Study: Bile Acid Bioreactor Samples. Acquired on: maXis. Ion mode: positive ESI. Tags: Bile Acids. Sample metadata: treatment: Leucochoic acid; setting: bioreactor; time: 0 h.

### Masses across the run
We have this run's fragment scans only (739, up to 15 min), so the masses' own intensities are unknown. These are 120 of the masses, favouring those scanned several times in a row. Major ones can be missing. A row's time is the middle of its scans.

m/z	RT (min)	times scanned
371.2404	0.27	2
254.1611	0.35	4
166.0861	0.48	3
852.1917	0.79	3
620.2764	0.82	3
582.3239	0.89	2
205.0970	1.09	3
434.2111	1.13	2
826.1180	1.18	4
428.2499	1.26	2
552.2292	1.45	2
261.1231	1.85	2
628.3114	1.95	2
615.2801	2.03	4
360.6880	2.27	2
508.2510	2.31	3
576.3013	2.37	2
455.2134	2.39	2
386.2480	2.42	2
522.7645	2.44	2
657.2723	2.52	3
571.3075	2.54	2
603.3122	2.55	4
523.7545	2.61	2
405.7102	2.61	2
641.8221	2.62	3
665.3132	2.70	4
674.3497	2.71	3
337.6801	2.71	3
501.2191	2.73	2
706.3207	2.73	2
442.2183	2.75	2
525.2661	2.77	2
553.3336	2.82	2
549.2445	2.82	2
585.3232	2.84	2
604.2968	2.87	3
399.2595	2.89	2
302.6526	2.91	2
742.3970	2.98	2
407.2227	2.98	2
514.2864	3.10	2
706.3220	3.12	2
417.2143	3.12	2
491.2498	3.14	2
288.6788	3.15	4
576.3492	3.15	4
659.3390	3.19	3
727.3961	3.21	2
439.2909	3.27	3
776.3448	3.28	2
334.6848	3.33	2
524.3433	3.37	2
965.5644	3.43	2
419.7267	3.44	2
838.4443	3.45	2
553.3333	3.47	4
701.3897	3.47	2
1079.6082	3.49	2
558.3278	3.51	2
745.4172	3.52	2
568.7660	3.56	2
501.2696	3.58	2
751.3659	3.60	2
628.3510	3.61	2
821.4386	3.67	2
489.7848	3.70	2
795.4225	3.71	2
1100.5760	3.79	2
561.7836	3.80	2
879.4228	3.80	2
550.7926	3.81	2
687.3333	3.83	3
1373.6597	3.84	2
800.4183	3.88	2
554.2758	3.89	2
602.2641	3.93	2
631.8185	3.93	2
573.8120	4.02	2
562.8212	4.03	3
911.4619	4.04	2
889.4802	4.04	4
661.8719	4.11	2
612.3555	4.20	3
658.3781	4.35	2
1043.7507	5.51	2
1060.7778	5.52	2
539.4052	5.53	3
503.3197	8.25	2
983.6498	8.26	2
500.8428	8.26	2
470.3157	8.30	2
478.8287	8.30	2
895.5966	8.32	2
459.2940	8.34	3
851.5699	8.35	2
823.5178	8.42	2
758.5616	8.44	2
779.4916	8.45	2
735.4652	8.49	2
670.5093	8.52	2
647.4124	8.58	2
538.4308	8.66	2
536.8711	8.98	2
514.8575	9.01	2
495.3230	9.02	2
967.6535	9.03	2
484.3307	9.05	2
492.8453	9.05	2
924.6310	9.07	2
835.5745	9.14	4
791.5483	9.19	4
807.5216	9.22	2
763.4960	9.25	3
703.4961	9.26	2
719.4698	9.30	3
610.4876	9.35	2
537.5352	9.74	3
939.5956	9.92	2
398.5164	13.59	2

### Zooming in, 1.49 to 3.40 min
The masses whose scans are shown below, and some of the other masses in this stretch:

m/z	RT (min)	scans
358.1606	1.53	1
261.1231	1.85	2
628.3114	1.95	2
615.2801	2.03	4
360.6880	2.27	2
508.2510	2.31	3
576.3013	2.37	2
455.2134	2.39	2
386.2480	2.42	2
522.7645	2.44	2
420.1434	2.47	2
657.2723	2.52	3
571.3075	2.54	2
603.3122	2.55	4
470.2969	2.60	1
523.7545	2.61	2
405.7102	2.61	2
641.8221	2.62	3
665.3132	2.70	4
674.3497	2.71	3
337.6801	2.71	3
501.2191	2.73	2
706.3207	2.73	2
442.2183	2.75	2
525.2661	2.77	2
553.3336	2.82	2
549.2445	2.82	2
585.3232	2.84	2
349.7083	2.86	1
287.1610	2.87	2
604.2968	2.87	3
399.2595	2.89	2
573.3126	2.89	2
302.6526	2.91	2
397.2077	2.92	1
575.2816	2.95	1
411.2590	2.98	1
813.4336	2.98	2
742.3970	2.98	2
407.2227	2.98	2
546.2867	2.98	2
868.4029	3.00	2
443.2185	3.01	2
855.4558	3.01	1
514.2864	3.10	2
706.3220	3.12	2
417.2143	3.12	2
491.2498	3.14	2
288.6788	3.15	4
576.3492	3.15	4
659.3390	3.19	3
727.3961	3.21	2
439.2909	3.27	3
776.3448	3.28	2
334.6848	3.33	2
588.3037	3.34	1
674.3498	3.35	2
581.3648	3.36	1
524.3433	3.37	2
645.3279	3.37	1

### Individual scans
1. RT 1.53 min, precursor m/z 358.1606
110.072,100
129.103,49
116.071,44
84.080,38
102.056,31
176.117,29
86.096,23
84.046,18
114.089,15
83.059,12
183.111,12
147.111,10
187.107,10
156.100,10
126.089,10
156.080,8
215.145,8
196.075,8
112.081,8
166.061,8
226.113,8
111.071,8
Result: Low-mass fragments fit 116.071 C5H10NO2+, 102.056 C4H8NO2+, 86.096 C5H12N+, 84.080 C5H10N+, 84.046 C4H6NO+. Tentative formulas, best first: C15H24N3O7+ 0.17. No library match.

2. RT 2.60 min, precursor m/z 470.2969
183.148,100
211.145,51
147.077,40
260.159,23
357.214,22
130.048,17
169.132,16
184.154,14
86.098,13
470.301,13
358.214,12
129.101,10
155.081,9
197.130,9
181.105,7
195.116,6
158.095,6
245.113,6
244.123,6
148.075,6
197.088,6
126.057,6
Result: C22H40N5O6+; most likely C22H39N5O6 as [M+H]+. No structure assigned. Estimated probability 0.92. Class: Polypeptides.

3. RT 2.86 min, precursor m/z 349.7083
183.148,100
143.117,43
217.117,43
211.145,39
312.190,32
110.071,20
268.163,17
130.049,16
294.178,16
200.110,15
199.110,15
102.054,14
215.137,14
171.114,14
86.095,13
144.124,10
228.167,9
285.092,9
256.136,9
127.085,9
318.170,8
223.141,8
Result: Low-mass fragments fit 102.054 C4H8NO2+, 86.095 C5H12N+. Formula: undetermined. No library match.

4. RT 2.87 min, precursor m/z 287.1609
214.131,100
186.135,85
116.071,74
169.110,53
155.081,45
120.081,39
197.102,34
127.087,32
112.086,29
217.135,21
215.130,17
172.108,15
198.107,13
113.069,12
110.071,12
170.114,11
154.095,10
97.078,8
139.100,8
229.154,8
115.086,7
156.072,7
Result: Low-mass fragments fit 116.071 C5H10NO2+, 115.086 C5H11N2O+, 97.078 C5H9N2+. Tentative formulas, best first: C13H23N2O5+ 0.25. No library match.

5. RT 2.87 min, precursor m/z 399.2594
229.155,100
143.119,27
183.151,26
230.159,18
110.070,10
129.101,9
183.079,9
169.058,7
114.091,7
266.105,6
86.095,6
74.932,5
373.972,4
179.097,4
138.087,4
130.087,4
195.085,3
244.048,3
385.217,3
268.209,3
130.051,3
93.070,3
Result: C19H35N4O5+; most likely C19H34N4O5 as [M+H]+. No structure assigned. Estimated probability 0.79.
Candidates for C19H34N4O5 [M+H]+, with the chance of each: CCC(C)C(NC(=O)C1CCCN1C(=O)C(NC(=O)C(C)N)C(C)C)C(=O)O 0.20; CCC(C)C(NC(=O)C1CCCN1C(=O)C(NC(=O)CN)C(C)CC)C(=O)O (in silico) 0.03; none of these 0.77

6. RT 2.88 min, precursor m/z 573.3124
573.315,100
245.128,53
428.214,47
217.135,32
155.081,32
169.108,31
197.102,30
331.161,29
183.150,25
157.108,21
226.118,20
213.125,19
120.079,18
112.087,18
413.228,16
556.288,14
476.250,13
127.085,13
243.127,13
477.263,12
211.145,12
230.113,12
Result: Neutral losses: NH3 to 556.288. C27H41N8O6+; most likely C27H40N8O6 as [M+H]+. No structure assigned. A better scan would help confirm this. Estimated probability 0.92.

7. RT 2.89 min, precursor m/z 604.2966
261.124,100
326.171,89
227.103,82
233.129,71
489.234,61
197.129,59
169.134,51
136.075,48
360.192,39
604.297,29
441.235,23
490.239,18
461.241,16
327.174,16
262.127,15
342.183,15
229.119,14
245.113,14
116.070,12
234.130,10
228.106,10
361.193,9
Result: [M+H]+ of C29H41N5O9; probably beta-casochemotide-1, CC(C)C(NC(=O)C1CCCN1C(=O)C(N)Cc1ccc(O)cc1)C(=O)NC(CCC(=O)O)C(=O)N1CCCC1C(=O)O or a near isomer. Estimated probability 0.74. Class: Polypeptides.

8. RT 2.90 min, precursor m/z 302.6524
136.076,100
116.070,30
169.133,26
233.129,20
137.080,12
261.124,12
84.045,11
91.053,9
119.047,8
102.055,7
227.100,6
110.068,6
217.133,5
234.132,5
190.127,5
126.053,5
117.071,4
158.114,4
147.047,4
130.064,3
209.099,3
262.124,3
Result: Low-mass fragments fit 102.055 C4H8NO2+, 84.045 C4H6NO+. Formula: undetermined. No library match.

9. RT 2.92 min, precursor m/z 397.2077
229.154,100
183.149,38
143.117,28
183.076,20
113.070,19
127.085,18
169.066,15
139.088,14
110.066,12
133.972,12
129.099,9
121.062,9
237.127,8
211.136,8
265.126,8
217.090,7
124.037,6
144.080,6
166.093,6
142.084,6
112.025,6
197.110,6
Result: C18H29N4O6+; most likely C18H28N4O6 as [M+H]+. No structure assigned. A better scan would help confirm this. Estimated probability 0.77.

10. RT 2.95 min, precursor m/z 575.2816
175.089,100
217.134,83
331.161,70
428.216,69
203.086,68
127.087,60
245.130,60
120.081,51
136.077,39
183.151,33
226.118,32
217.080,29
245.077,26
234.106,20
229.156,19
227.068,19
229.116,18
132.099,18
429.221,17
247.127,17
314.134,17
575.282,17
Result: C27H39N6O8+; most likely C27H38N6O8 as [M+H]+. No structure assigned. Estimated probability 0.87.
Candidates for C27H38N6O8 [M+H]+, with the chance of each: CC(NC(=O)CNC(=O)C1CCCN1C(=O)C1CCCN1C(=O)C(N)Cc1ccccc1)C(=O)NC(CO)C(=O)O (in silico) 0.14; NC(=O)CCC(NC(=O)C1CCCN1C(=O)C1CCCN1C(=O)C(N)Cc1ccccc1)C(=O)NC(CO)C(=O)O 0.07; none of these 0.79

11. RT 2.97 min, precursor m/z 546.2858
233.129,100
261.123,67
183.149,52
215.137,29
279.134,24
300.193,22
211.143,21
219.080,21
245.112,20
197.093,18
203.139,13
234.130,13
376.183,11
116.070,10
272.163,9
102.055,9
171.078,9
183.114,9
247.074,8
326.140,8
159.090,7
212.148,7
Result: C27H40N5O7+; most likely C27H39N5O7 as [M+H]+. No structure assigned. A better scan would help confirm this. Estimated probability 0.78.
Candidates for C27H39N5O7 [M+H]+, with the chance of each: CC(N)C(=O)NC(C(=O)N1CCCC1C(=O)NC(Cc1ccc(O)cc1)C(=O)N1CCCC1C(=O)O)C(C)C 0.45; none of these 0.55

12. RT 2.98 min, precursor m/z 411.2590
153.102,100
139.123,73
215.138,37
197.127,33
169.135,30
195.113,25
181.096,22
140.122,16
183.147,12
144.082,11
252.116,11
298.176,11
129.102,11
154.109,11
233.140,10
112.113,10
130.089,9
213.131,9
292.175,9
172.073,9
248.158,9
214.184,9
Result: Best ion formula, uncertain: C20H35N4O5+. A better scan would help confirm this. Estimated probability 0.75.

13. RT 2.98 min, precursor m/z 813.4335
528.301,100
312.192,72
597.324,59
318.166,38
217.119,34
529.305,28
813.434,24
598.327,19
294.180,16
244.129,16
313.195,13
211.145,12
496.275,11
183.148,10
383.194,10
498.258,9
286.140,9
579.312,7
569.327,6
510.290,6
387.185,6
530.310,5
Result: C36H61N8O13+; most likely C36H60N8O13 as [M+H]+. No structure assigned. Estimated probability 0.81.

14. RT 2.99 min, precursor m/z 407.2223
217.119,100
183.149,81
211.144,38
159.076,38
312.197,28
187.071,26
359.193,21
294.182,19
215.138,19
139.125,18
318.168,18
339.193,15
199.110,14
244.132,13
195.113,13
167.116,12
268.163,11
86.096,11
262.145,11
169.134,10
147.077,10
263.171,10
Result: Best ion formula, uncertain: C18H32N4NaO5+. Another ion of the same compound would help confirm this. Estimated probability 0.61.

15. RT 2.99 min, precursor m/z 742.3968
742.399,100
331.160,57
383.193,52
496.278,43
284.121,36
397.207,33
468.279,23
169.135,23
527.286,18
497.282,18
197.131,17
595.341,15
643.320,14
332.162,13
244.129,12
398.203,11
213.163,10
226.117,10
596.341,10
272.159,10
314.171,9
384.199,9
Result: Neutral losses: C6H10O4 to 596.341. Tentatively CCC(C)C(NC(=O)C(CCC(=O)O)NC(=O)CNC(=O)C1CCCN1C(=O)C(N)C(C)C)C(=O)NC(C(=O)NC(CCC(=O)O)C(=O)O)C(C)C or a related isomer (C33H55N7O12, [M+H]+). Estimated probability 0.51.
Candidates for C33H55N7O12 [M+H]+, with the chance of each: CCC(C)C(NC(=O)C(CCC(=O)O)NC(=O)CNC(=O)C1CCCN1C(=O)C(N)C(C)C)C(=O)NC(C(=O)NC(CCC(=O)O)C(=O)O)C(C)C 0.29; none of these 0.71

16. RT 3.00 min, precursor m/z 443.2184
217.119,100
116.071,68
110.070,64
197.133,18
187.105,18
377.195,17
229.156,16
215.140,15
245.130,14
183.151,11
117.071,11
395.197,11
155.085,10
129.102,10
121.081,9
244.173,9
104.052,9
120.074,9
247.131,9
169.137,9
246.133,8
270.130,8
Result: Low-mass fragments fit 116.071 C5H10NO2+. Formula: undetermined. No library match.

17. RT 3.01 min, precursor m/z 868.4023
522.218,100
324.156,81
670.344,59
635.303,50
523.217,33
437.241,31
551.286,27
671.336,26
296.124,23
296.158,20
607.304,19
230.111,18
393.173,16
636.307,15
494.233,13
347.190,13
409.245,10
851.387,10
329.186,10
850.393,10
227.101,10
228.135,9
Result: Best ion formula, uncertain: C37H58N9O15+. Estimated probability 0.79.

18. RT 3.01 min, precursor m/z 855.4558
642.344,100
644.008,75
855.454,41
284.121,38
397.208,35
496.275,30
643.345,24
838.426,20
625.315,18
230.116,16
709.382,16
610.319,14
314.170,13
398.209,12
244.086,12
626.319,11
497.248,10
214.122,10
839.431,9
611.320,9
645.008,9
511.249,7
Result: Neutral losses: NH3 to 838.426. Formula: undetermined. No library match.

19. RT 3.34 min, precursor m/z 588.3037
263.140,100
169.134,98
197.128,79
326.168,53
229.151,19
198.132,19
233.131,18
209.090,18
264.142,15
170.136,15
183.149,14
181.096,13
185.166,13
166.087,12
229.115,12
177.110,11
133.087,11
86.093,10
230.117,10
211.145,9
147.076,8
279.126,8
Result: Tentatively CC(C)C(NC(=O)C1CCCN1)C(=O)NC(CCC(=O)O)C(=O)N1CCCC1C(=O)NC(Cc1ccccc1)C(=O)O or a related isomer (C29H41N5O8, [M+H]+). Estimated probability 0.51.
Candidates for C29H41N5O8 [M+H]+, with the chance of each: CC(C)C(NC(=O)C1CCCN1)C(=O)NC(CCC(=O)O)C(=O)N1CCCC1C(=O)NC(Cc1ccccc1)C(=O)O 0.38; CC(C)C(N)C(=O)N1CCCC1C(=O)NC(CCC(=O)O)C(=O)N1CCCC1C(=O)NC(Cc1ccccc1)C(=O)O (in silico) 0.04; none of these 0.58

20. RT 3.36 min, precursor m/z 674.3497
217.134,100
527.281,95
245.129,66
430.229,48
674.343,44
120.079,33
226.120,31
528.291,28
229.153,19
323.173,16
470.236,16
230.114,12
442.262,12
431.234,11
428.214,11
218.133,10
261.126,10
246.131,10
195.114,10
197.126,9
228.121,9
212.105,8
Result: Neutral losses: C6H10O4 to 528.291. [M+H]+ of C32H47N7O9; probably CC(C)C(NC(=O)C(CO)NC(=O)C(CCC(N)=O)NC(=O)C1CCCN1C(=O)C1CCCN1C(=O)C(N)Cc1ccccc1)C(=O)O or a near isomer. Estimated probability 0.72. Class: Polypeptides.

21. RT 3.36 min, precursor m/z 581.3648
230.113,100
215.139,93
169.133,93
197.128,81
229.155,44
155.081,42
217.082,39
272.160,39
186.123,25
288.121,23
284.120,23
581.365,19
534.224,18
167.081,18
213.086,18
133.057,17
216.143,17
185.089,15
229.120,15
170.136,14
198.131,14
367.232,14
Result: Tentatively CC(C)CC(NC(=O)C(NC(=O)C1CCCN1)C(C)C)C(=O)NCC(=O)N1CCCC1C(=O)NC(C(=O)O)C(C)C or a related isomer (C28H48N6O7, [M+H]+). Estimated probability 0.51.
Candidates for C28H48N6O7 [M+H]+, with the chance of each: CC(C)CC(NC(=O)C(NC(=O)C1CCCN1)C(C)C)C(=O)NCC(=O)N1CCCC1C(=O)NC(C(=O)O)C(C)C 0.41; none of these 0.59

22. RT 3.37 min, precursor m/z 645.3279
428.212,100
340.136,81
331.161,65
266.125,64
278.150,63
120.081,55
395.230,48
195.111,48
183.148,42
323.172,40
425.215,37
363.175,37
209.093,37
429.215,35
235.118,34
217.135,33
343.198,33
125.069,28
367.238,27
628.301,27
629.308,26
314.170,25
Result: Neutral losses: NH3 to 628.301. Tentative formulas, best first: C36H45N4O7+ 0.13. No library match.

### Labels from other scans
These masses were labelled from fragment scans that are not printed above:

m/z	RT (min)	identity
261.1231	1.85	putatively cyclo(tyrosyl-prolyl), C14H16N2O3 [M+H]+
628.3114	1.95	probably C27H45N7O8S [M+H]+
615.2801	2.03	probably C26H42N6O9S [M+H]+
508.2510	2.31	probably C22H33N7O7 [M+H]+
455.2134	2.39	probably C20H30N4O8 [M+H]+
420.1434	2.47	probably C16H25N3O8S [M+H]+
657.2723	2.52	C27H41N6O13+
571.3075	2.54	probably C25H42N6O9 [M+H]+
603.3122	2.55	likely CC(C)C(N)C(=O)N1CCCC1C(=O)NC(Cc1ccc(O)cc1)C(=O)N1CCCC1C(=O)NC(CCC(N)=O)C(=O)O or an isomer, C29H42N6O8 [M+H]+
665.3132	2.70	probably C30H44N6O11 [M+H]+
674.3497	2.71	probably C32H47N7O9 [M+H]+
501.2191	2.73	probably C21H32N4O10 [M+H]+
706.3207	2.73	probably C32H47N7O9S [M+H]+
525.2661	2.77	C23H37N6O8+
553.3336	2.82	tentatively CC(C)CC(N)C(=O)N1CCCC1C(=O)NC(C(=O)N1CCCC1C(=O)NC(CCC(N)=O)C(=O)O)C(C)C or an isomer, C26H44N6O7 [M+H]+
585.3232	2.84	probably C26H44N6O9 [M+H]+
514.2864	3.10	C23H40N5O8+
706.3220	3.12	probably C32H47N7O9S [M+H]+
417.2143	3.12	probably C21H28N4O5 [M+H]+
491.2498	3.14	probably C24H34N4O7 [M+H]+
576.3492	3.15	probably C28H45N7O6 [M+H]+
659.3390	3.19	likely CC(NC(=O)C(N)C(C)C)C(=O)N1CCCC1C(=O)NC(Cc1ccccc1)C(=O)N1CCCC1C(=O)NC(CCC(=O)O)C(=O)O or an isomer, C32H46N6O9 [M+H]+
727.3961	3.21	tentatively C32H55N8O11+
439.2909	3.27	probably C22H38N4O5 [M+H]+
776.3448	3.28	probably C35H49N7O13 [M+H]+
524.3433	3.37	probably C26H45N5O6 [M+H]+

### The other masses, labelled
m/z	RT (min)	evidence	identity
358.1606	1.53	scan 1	unknown
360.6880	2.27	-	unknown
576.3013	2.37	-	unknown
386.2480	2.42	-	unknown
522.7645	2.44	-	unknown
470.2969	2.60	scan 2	probably C22H39N5O6 [M+H]+
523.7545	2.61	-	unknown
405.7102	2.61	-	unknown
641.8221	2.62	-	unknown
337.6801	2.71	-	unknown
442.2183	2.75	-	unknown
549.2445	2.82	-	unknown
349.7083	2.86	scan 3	unknown
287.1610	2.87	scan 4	unknown
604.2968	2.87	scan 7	likely beta-casochemotide-1 or an isomer, C29H41N5O9 [M+H]+
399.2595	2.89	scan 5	probably C19H34N4O5 [M+H]+
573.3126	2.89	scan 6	probably C27H40N8O6 [M+H]+
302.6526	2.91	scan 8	unknown
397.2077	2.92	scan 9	probably C18H28N4O6 [M+H]+
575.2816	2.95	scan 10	probably C27H38N6O8 [M+H]+
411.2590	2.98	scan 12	tentatively C20H35N4O5+
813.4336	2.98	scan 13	probably C36H60N8O13 [M+H]+
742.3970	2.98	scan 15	tentatively CCC(C)C(NC(=O)C(CCC(=O)O)NC(=O)CNC(=O)C1CCCN1C(=O)C(N)C(C)C)C(=O)NC(C(=O)NC(CCC(=O)O)C(=O)O)C(C)C or an isomer, C33H55N7O12 [M+H]+
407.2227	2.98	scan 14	tentatively C18H32N4NaO5+
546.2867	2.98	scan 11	probably C27H39N5O7 [M+H]+
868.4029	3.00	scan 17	tentatively C37H58N9O15+
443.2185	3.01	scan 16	unknown
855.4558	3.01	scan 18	unknown
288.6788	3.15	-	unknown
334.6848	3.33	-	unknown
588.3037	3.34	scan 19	tentatively CC(C)C(NC(=O)C1CCCN1)C(=O)NC(CCC(=O)O)C(=O)N1CCCC1C(=O)NC(Cc1ccccc1)C(=O)O or an isomer, C29H41N5O8 [M+H]+
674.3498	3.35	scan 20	likely CC(C)C(NC(=O)C(CO)NC(=O)C(CCC(N)=O)NC(=O)C1CCCN1C(=O)C1CCCN1C(=O)C(N)Cc1ccccc1)C(=O)O or an isomer, C32H47N7O9 [M+H]+
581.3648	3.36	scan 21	tentatively CC(C)CC(NC(=O)C(NC(=O)C1CCCN1)C(C)C)C(=O)NCC(=O)N1CCCC1C(=O)NC(C(=O)O)C(C)C or an isomer, C28H48N6O7 [M+H]+
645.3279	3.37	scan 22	unknown